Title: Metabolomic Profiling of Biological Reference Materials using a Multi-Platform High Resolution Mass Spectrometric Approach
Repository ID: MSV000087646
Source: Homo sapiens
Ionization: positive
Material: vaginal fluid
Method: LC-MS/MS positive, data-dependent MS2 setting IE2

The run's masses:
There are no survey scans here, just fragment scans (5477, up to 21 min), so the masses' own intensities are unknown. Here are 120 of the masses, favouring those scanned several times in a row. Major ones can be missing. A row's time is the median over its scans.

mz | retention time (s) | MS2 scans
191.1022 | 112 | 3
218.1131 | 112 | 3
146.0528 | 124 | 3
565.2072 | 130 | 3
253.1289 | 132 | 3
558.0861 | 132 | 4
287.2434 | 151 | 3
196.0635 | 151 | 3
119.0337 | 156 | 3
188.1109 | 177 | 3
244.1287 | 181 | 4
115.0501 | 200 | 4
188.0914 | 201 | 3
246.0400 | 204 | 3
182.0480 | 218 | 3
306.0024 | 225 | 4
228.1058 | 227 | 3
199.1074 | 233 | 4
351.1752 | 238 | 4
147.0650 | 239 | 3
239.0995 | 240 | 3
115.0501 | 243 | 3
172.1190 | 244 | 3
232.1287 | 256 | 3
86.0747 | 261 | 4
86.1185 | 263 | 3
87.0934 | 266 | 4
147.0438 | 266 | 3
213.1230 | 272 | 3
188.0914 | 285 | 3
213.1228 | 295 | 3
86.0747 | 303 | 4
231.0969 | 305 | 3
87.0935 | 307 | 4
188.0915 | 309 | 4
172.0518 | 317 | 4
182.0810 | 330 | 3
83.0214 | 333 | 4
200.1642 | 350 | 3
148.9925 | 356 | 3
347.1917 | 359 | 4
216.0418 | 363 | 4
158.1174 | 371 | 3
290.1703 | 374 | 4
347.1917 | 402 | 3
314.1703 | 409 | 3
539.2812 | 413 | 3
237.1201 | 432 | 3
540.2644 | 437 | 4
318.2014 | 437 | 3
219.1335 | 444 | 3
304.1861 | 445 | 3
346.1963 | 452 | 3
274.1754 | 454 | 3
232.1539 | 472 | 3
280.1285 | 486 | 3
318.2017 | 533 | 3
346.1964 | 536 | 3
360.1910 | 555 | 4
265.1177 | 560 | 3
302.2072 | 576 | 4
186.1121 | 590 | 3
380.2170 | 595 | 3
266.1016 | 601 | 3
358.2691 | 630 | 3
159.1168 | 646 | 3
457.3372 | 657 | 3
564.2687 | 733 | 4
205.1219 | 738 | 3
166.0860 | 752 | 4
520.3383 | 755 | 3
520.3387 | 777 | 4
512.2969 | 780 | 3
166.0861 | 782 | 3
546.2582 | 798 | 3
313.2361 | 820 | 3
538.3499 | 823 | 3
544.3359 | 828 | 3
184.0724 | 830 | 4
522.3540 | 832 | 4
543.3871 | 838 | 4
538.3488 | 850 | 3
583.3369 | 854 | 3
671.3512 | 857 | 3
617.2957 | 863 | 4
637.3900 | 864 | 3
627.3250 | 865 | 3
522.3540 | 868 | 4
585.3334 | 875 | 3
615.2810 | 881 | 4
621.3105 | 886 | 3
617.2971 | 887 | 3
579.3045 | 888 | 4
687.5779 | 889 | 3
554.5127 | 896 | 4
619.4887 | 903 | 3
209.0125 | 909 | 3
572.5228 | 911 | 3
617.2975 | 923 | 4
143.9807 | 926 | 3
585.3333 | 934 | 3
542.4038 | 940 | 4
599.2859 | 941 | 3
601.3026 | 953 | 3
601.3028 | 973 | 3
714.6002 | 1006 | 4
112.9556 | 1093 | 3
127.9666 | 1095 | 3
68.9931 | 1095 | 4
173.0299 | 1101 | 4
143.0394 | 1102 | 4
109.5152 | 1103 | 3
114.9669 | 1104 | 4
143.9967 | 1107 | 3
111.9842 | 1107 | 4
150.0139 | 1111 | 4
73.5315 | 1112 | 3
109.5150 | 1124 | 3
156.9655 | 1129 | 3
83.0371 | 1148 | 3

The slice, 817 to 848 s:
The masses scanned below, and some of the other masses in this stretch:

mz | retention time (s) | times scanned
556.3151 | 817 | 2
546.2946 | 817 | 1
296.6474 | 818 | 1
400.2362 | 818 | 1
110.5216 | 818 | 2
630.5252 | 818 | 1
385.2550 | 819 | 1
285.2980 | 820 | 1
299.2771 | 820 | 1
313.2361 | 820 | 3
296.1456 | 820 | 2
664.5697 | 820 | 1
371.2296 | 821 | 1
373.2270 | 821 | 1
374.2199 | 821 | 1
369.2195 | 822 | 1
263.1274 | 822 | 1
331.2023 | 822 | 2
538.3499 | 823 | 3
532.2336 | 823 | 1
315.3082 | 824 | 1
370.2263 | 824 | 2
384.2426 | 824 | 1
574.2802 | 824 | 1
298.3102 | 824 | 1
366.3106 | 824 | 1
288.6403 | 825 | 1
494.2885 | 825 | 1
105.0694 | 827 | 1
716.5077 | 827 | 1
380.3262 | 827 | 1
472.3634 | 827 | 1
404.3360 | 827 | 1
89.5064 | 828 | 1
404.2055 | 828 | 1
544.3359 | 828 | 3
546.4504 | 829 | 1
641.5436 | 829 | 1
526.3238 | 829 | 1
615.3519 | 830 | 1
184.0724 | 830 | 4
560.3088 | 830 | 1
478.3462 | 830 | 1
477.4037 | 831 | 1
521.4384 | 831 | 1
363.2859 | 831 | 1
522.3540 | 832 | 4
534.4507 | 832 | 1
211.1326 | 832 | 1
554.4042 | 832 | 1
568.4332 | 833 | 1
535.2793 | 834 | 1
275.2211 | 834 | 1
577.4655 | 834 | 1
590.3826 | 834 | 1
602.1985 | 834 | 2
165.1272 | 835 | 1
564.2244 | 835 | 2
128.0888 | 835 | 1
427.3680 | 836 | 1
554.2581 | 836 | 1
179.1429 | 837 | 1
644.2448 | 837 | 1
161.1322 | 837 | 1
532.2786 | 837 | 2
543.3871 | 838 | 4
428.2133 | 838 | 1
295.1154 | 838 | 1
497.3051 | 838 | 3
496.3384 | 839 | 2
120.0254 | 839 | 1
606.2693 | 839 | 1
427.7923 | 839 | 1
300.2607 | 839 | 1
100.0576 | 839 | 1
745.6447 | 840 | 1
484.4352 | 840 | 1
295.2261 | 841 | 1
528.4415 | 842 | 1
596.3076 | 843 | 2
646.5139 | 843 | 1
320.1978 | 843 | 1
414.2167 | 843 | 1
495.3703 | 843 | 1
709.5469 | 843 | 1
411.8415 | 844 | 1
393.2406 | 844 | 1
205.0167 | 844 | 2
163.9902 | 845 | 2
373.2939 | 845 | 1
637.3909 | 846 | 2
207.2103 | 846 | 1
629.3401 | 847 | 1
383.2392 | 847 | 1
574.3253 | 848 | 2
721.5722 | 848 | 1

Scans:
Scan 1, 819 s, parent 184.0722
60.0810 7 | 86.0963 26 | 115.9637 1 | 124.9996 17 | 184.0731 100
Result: Composition C5H15NO4P+; not identified further. May be an in-source fragment.
Fragment ions: 60.0810 C3H10N+ | 86.0963 C5H12N+ loss of H3PO4 | 124.9996 C2H6O4P+ loss of C3H9N | 184.0731 C5H15NO4P+ (precursor)

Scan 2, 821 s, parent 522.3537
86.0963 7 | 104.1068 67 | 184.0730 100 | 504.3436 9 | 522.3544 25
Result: lysophosphatidylcholine; LPC 18:1; C26H52NO7P; [M+H]+.
Fragment ions: 86.0963 C5H12N+ | 104.1068 C5H14NO+ | 184.0730 C5H15NO4P+ | 504.3436 C26H51NO6P+ loss of H2O | 522.3544 C26H53NO7P+ (precursor)

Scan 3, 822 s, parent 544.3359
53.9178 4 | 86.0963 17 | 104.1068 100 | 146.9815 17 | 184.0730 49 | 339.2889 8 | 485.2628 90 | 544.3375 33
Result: Appears at about the same time as scan 2, and together they fit one molecule, C26H52NO7P, as [M+H]+ there and [M+Na]+ here. C26H52NO7P, seen as [M+Na]+: LPC 18:1.
Fragment ions: 86.0963 C5H12N+ | 104.1068 C5H14NO+ | 146.9815 C2H5NaO4P+ | 339.2889 C21H39O3+ | 485.2628 C23H43NaO7P+ loss of C3H9N | 544.3375 C26H52NNaO7P+ (precursor)

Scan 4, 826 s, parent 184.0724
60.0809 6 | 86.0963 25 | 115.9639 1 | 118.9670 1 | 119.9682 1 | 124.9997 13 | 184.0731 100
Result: Composition C5H15NO4P+; not identified further. May be an in-source fragment.
Fragment ions: 60.0809 C3H10N+ | 86.0963 C5H12N+ loss of H3PO4 | 124.9997 C2H6O4P+ loss of C3H9N | 184.0731 C5H15NO4P+ (precursor)

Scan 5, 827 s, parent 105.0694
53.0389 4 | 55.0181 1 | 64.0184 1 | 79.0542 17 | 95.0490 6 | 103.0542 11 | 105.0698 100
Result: Composition C8H9+; not identified further.
Fragment ions: 53.0389 C4H5+ loss of C4H4 | 79.0542 C6H7+ loss of C2H2 | 105.0698 C8H9+ (precursor)

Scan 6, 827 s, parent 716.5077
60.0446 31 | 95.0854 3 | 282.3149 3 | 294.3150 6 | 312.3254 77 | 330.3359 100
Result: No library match. Ranked ion formulas (unconfirmed): C42H70NO8+, score 0.89. Top candidate: [M+H]+ of C42H69NO8. Under C42H70NO8+: fragments: 330.3359 C20H44NO2+, 312.3254 C20H42NO+, 294.3150 C20H40N+, 60.0446 C2H6NO+.

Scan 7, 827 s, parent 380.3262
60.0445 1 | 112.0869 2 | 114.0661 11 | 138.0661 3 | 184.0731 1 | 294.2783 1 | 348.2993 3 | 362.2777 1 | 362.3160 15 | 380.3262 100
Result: Likely formula C22H41N3O2 ([M+H]+, ion C22H42N3O2+).
Fragment ions: 60.0445 C2H6NO+ | 112.0869 C5H10N3+ | 114.0661 C4H8N3O+ | 138.0661 C6H8N3O+ | 294.2783 C19H36NO+ loss of C3H6N2O | 348.2993 C21H38N3O+ loss of CH4O | 362.3160 C22H40N3O+ loss of H2O | 380.3262 C22H42N3O2+ (precursor)

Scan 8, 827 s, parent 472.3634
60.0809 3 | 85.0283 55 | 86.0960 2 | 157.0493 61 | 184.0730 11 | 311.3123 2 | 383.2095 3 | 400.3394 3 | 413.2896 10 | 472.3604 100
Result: Fragments are those of a acylcarnitine. Mass fits CAR 19:1;O2, C26H49NO6, as [M+H]+.
Fragment ions: 60.0809 C3H10N+ | 85.0283 C4H5O2+ | 157.0493 C7H9O4+ | 413.2896 C23H41O6+ loss of C3H9N | 472.3604 C26H50NO6+ (precursor)

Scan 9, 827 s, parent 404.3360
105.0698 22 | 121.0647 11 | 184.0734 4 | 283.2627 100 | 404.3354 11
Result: Ion formula probably C22H46NO5+. This ion alone may not settle the call.
Fragment ions: 105.0698 C8H9+ | 121.0647 C8H9O+ | 283.2627 C18H35O2+ | 404.3354 C22H46NO5+ (precursor)

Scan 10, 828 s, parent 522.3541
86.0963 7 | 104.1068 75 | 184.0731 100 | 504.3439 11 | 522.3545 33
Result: Lipid: LPC 18:1 (C26H52NO7P, [M+H]+). Double-bond position and branching are not determined.
Fragment ions: 86.0963 C5H12N+ | 104.1068 C5H14NO+ | 184.0731 C5H15NO4P+ | 504.3439 C26H51NO6P+ loss of H2O | 522.3545 C26H53NO7P+ (precursor)

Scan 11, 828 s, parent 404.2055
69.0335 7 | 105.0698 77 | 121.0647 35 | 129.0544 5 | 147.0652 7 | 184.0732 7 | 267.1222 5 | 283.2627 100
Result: Likely formula C22H26O6 ([M+NH4]+, ion C22H30NO6+). This scan alone may not settle the call.
Structure candidates for C22H26O6 [M+NH4]+, most likely first: Cc1ccc(C2OC3COC(c4ccc(C)cc4)OC3C(C(O)CO)O2)cc1, p=0.42 | Cc1ccc(C2OCC(C(O)C(O)C3COC(c4ccc(C)cc4)O3)O2)cc1, p=0.08 | Cc1ccccc1C1OC2COC(c3ccccc3C)OC2C(C(O)CO)O1, p=0.04 | Cc1ccc(C2OCC(C3OC(c4ccc(C)cc4)OC3C(O)CO)O2)cc1, p=0.03 | not listed, p=0.43
Fragment ions: 69.0335 C4H5O+ | 105.0698 C8H9+ | 121.0647 C8H9O+ | 129.0544 C6H9O3+ | 147.0652 C6H11O4+ | 267.1222 C14H19O5+

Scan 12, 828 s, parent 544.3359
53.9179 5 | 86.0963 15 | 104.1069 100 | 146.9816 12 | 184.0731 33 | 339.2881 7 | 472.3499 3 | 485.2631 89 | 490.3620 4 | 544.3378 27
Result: Comes out with scan 2, and the two masses fit one molecule, C26H52NO7P, as [M+H]+ there and [M+Na]+ here. C26H52NO7P, seen as [M+Na]+: LPC 18:1. The chain is known only by its carbons and double bonds.
Fragment ions: 86.0963 C5H12N+ | 104.1069 C5H14NO+ | 146.9816 C2H5NaO4P+ | 339.2881 C21H39O3+ | 485.2631 C23H43NaO7P+ loss of C3H9N | 544.3378 C26H52NNaO7P+ (precursor)

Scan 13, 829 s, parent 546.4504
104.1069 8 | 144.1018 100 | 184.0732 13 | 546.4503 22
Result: Ion formula probably C34H60NO4+.
Fragment ions: 104.1069 C5H14NO+ | 144.1018 C7H14NO2+ | 546.4503 C34H60NO4+ (precursor)

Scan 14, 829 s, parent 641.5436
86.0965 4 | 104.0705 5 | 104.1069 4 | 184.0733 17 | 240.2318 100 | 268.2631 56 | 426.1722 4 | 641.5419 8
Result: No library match. Ranked ion formulas (unconfirmed): C37H73N2O6+, score 0.40.

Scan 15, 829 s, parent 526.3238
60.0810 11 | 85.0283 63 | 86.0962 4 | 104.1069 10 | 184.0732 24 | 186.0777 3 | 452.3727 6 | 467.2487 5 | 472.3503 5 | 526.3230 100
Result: Ion formula probably C26H50NNaO6P+. This ion alone may not settle the call.
Fragment ions: 60.0810 C3H10N+ | 85.0283 C4H5O2+ | 86.0962 C5H12N+ | 104.1069 C5H14NO+ | 526.3230 C26H50NNaO6P+ (precursor)

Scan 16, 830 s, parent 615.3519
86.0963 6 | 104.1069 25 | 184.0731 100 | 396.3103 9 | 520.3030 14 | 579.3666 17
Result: Ion formula probably C28H57ClN2O8P+. This ion alone may not settle the call.
Fragment ions: 86.0963 C5H12N+ | 104.1069 C5H14NO+ | 396.3103 C23H42NO4+

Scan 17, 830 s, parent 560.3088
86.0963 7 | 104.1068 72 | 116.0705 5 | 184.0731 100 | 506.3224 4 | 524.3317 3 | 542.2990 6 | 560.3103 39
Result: Comes out with scan 2, and the two masses fit one molecule, C26H52NO7P, as [M+H]+ there and [M+K]+ here. Without that clue: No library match. Ranked ion formulas (unconfirmed): C28H47KN3O6+, score 0.30. By mass alone: 104.1068 C5H14NO+, 86.0963 C5H12N+.

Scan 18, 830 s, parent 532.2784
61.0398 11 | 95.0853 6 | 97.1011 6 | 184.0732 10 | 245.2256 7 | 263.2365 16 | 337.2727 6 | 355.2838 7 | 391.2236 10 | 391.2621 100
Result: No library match. No confident formula. By mass alone: 97.1011 C7H13+, 95.0853 C7H11+.

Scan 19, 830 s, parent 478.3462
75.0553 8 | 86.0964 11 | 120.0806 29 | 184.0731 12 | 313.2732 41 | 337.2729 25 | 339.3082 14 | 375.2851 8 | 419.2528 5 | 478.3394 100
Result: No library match. No confident formula. By mass alone: 120.0806 C8H10N+, 86.0964 C5H12N+, 75.0553 C2H7N2O+.

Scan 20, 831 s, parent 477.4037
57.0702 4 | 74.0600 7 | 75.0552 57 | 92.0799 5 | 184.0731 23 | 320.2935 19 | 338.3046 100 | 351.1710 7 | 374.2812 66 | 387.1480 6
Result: Ion formula probably C29H53N2O3+.
Fragment ions: 57.0702 C4H9+ | 74.0600 C3H8NO+ | 75.0552 C2H7N2O+ | 320.2935 C21H38NO+ | 338.3046 C21H40NO2+ | 374.2812 C24H38O3+•

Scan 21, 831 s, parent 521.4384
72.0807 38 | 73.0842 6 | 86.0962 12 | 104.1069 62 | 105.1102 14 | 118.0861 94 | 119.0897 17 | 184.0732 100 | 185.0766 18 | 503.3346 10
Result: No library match. No confident formula. By mass alone: 118.0861 C5H12NO2+, 104.1069 C5H14NO+, 86.0962 C5H12N+, 72.0807 C4H10N+.

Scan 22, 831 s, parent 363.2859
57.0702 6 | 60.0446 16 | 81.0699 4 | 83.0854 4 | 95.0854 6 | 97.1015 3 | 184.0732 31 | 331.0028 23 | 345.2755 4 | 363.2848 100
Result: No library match. No confident formula. Neutral losses: H2O to 345.2755. By mass alone: 97.1015 C7H13+, 95.0854 C7H11+, 83.0854 C6H11+, 81.0699 C6H9+, 60.0446 C2H6NO+, 57.0702 C4H9+.

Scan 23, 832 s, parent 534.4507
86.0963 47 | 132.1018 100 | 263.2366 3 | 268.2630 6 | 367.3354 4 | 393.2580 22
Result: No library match. Ranked ion formulas (unconfirmed): C33H60NO4+, score 0.87. By mass alone: 132.1018 C6H14NO2+, 86.0963 C5H12N+.

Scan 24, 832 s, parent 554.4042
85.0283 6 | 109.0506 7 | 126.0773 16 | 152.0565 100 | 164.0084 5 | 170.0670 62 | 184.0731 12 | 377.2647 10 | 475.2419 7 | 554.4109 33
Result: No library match. No confident formula. By mass alone: 109.0506 C4H5N4+, 85.0283 C4H5O2+.

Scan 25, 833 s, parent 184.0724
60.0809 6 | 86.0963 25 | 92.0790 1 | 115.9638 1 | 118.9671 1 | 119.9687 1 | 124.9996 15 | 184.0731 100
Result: Composition C5H15NO4P+; not identified further. May be an in-source fragment.
Fragment ions: 60.0809 C3H10N+ | 86.0963 C5H12N+ loss of H3PO4 | 124.9996 C2H6O4P+ loss of C3H9N | 184.0731 C5H15NO4P+ (precursor)

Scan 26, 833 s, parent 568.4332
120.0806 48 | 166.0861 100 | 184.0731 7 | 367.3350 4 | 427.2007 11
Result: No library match. Ranked ion formulas (unconfirmed): C36H58NO4+, score 0.30. By mass alone: 120.0806 C8H10N+.

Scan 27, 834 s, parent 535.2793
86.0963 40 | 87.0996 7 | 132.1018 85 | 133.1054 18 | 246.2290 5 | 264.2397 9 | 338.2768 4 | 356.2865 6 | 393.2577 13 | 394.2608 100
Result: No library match. No confident formula. Neutral losses: C2H8NO4P to 394.2608. By mass alone: 132.1018 C6H14NO2+, 86.0963 C5H12N+.

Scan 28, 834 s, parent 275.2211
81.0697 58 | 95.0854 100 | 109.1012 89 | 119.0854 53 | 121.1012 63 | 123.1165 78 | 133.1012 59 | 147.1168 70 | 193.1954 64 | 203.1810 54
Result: Likely formula C15H30O4 ([M+H]+, ion C15H31O4+).
Structure candidates for C15H30O4 [M+H]+, most likely first: 2,15-dihydroxy-pentadecylic acid, O=C(O)C(O)CCCCCCCCCCCCCO, p=0.19 | not listed, p=0.81
Fragment ions: 81.0697 C6H9+ | 95.0854 C7H11+ | 109.1012 C8H13+ | 119.0854 C9H11+ | 121.1012 C9H13+ | 123.1165 C9H15+ | 133.1012 C10H13+ | 147.1168 C11H15+ | 193.1954 C14H25+

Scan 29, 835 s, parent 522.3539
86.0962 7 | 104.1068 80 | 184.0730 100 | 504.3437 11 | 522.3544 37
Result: Lipid: LPC 18:1 (C26H52NO7P, [M+H]+).
Fragment ions: 86.0962 C5H12N+ | 104.1068 C5H14NO+ | 184.0730 C5H15NO4P+ | 504.3437 C26H51NO6P+ loss of H2O | 522.3544 C26H53NO7P+ (precursor)

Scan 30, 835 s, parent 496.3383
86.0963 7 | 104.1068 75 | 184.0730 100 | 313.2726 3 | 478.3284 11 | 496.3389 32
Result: Lipid: LPC 16:0 (C24H50NO7P, [M+H]+). The spectrum gives chain length, not branching or attachment site.
Fragment ions: 86.0963 C5H12N+ | 104.1068 C5H14NO+ | 184.0730 C5H15NO4P+ | 478.3284 C24H49NO6P+ loss of H2O | 496.3389 C24H51NO7P+ (precursor)

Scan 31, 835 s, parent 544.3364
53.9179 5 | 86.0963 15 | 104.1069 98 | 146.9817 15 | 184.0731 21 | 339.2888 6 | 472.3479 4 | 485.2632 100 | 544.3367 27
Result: This mass peaks at the same time as that of scan 2, and together they fit one molecule, C26H52NO7P, as [M+H]+ there and [M+Na]+ here. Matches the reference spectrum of LPC 18:1: C26H52NO7P, ion [M+Na]+.
Fragment ions: 86.0963 C5H12N+ | 104.1069 C5H14NO+ | 146.9817 C2H5NaO4P+ | 339.2888 C21H39O3+ | 485.2632 C23H43NaO7P+ loss of C3H9N | 544.3367 C26H52NNaO7P+ (precursor)

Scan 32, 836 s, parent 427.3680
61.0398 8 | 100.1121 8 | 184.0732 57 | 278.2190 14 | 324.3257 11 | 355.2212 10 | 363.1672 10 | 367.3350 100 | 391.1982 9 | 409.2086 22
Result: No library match. No confident formula. By mass alone: 100.1121 C6H14N+.

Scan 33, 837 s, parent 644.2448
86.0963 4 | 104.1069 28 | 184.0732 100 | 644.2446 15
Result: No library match. Ranked ion formulas (unconfirmed): C31H38N3O12+, score 0.09. By mass alone: 104.1069 C5H14NO+.

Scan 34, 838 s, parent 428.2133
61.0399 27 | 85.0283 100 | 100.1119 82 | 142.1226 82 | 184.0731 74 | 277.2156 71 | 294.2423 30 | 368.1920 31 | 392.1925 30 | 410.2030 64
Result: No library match. No confident formula. Neutral losses: H2O to 410.2030, 2 H2O to 392.1925, C2H4O2 to 368.1920. By mass alone: 142.1226 C8H16NO+, 100.1119 C6H14N+, 85.0283 C4H5O2+.

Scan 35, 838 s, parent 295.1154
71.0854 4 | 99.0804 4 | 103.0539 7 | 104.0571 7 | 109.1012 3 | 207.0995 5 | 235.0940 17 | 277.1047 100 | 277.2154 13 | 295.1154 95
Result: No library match. No confident formula. Neutral losses: H2O to 277.1047, C2H4O2 to 235.0940. By mass alone: 103.0539 C8H7+.

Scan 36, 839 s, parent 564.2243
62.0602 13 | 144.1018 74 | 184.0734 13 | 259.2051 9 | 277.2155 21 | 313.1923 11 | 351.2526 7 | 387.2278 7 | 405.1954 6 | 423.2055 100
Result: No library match. No confident formula. Neutral losses: C2H8NO4P to 423.2055. By mass alone: 144.1018 C7H14NO2+, 62.0602 C2H8NO+.

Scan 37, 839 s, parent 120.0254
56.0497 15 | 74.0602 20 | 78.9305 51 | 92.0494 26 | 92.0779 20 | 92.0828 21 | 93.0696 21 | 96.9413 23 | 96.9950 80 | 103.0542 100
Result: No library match. No confident formula.

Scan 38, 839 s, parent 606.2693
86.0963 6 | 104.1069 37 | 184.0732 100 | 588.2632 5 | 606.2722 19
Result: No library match. No confident formula. By mass alone: 104.1069 C5H14NO+, 86.0963 C5H12N+.

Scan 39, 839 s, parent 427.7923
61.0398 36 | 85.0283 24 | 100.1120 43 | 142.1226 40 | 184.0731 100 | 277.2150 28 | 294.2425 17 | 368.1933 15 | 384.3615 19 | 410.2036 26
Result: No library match. No confident formula. By mass alone: 142.1226 C8H16NO+, 100.1120 C6H14N+, 85.0283 C4H5O2+.

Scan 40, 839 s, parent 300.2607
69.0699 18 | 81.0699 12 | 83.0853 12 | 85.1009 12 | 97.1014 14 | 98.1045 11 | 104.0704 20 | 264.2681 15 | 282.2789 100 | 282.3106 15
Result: Ion formula probably C18H35O3+. What was isolated is the M+1 isotope of that ion.

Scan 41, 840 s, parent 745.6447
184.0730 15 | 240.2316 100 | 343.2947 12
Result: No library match. Ranked ion formulas (unconfirmed): C46H85N2O5+, score 0.15.

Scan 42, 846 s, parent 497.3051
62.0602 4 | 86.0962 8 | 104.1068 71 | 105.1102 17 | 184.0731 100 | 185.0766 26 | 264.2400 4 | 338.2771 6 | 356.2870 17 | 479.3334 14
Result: Ion formula probably C23H47NO8P+. What was isolated is the M+1 isotope of that ion.

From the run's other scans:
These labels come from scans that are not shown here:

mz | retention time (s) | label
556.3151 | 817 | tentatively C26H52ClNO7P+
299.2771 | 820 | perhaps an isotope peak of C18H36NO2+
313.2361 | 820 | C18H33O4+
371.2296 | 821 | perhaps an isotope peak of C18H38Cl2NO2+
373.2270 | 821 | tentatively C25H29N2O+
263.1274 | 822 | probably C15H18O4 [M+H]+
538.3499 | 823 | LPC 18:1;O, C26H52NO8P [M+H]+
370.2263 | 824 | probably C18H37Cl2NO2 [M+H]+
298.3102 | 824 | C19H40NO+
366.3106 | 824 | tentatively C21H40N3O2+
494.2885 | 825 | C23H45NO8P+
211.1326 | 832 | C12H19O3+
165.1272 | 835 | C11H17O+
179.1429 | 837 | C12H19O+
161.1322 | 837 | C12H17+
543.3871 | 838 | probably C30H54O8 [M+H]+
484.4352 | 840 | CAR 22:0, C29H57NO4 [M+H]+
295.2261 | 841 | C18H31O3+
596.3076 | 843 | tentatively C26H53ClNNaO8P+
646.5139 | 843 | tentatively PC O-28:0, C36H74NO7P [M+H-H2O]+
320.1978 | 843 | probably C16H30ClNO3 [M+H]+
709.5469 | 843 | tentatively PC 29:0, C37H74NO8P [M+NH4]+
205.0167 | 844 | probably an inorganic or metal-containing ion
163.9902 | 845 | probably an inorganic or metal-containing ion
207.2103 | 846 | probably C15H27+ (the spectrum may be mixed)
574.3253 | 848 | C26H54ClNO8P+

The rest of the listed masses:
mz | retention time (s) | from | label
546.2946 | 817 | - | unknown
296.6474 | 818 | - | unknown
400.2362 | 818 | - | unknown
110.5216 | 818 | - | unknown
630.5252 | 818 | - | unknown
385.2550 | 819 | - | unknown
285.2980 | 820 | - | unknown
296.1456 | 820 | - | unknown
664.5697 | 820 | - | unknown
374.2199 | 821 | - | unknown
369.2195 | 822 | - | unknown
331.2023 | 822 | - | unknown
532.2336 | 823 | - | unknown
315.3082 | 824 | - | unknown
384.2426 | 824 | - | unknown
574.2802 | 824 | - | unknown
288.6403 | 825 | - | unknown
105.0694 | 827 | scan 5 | C8H9+
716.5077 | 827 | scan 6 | unknown
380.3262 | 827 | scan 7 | probably C22H41N3O2 [M+H]+
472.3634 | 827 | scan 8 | CAR 19:1;O2, C26H49NO6 [M+H]+
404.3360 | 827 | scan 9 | tentatively C22H46NO5+
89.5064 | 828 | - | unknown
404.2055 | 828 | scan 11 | probably C22H26O6 [M+NH4]+
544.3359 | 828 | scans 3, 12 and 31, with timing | probably [M+Na]+ of the molecule that gives 522.3540 (LPC 18:1)
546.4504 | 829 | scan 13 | tentatively C34H60NO4+
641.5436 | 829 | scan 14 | unknown
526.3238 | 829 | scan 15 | tentatively C26H50NNaO6P+
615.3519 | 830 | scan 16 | tentatively C28H57ClN2O8P+
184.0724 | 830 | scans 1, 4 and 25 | C5H15NO4P+
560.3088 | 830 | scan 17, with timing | probably [M+K]+ of the molecule that gives 522.3540 (LPC 18:1)
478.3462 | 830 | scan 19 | unknown
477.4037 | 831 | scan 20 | tentatively C29H53N2O3+
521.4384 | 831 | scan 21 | unknown
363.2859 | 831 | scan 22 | unknown
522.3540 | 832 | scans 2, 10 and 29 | LPC 18:1, C26H52NO7P [M+H]+
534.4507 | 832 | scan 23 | unknown
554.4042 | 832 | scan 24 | unknown
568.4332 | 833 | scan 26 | unknown
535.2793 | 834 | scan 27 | unknown
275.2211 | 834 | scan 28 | probably C15H30O4 [M+H]+
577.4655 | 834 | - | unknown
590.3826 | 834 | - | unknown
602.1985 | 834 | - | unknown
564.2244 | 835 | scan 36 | unknown
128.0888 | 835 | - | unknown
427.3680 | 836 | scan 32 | unknown
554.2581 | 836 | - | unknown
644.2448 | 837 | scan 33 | unknown
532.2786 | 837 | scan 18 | unknown
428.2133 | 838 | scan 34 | unknown
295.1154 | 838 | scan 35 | unknown
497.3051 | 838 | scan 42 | perhaps an isotope peak of C23H47NO8P+
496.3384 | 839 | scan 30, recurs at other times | LPC 16:0, C24H50NO7P [M+H]+ (perhaps background, or a peak's tail)
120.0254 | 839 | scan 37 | unknown
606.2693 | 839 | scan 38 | unknown
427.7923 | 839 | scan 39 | unknown
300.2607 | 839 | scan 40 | perhaps an isotope peak of C18H35O3+
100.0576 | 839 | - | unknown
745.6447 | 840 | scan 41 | unknown
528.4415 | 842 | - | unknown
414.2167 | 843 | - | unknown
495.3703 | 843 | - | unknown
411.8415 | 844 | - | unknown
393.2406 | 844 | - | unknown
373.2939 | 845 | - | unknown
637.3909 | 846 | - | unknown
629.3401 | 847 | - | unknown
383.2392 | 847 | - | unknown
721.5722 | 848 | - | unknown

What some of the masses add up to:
- At 832 s, 3 masses probably come from one molecule, LPC 18:1 (C26H52NO7P): 522.3540 [M+H]+, 544.3359 [M+Na]+ and 560.3088 [M+K]+.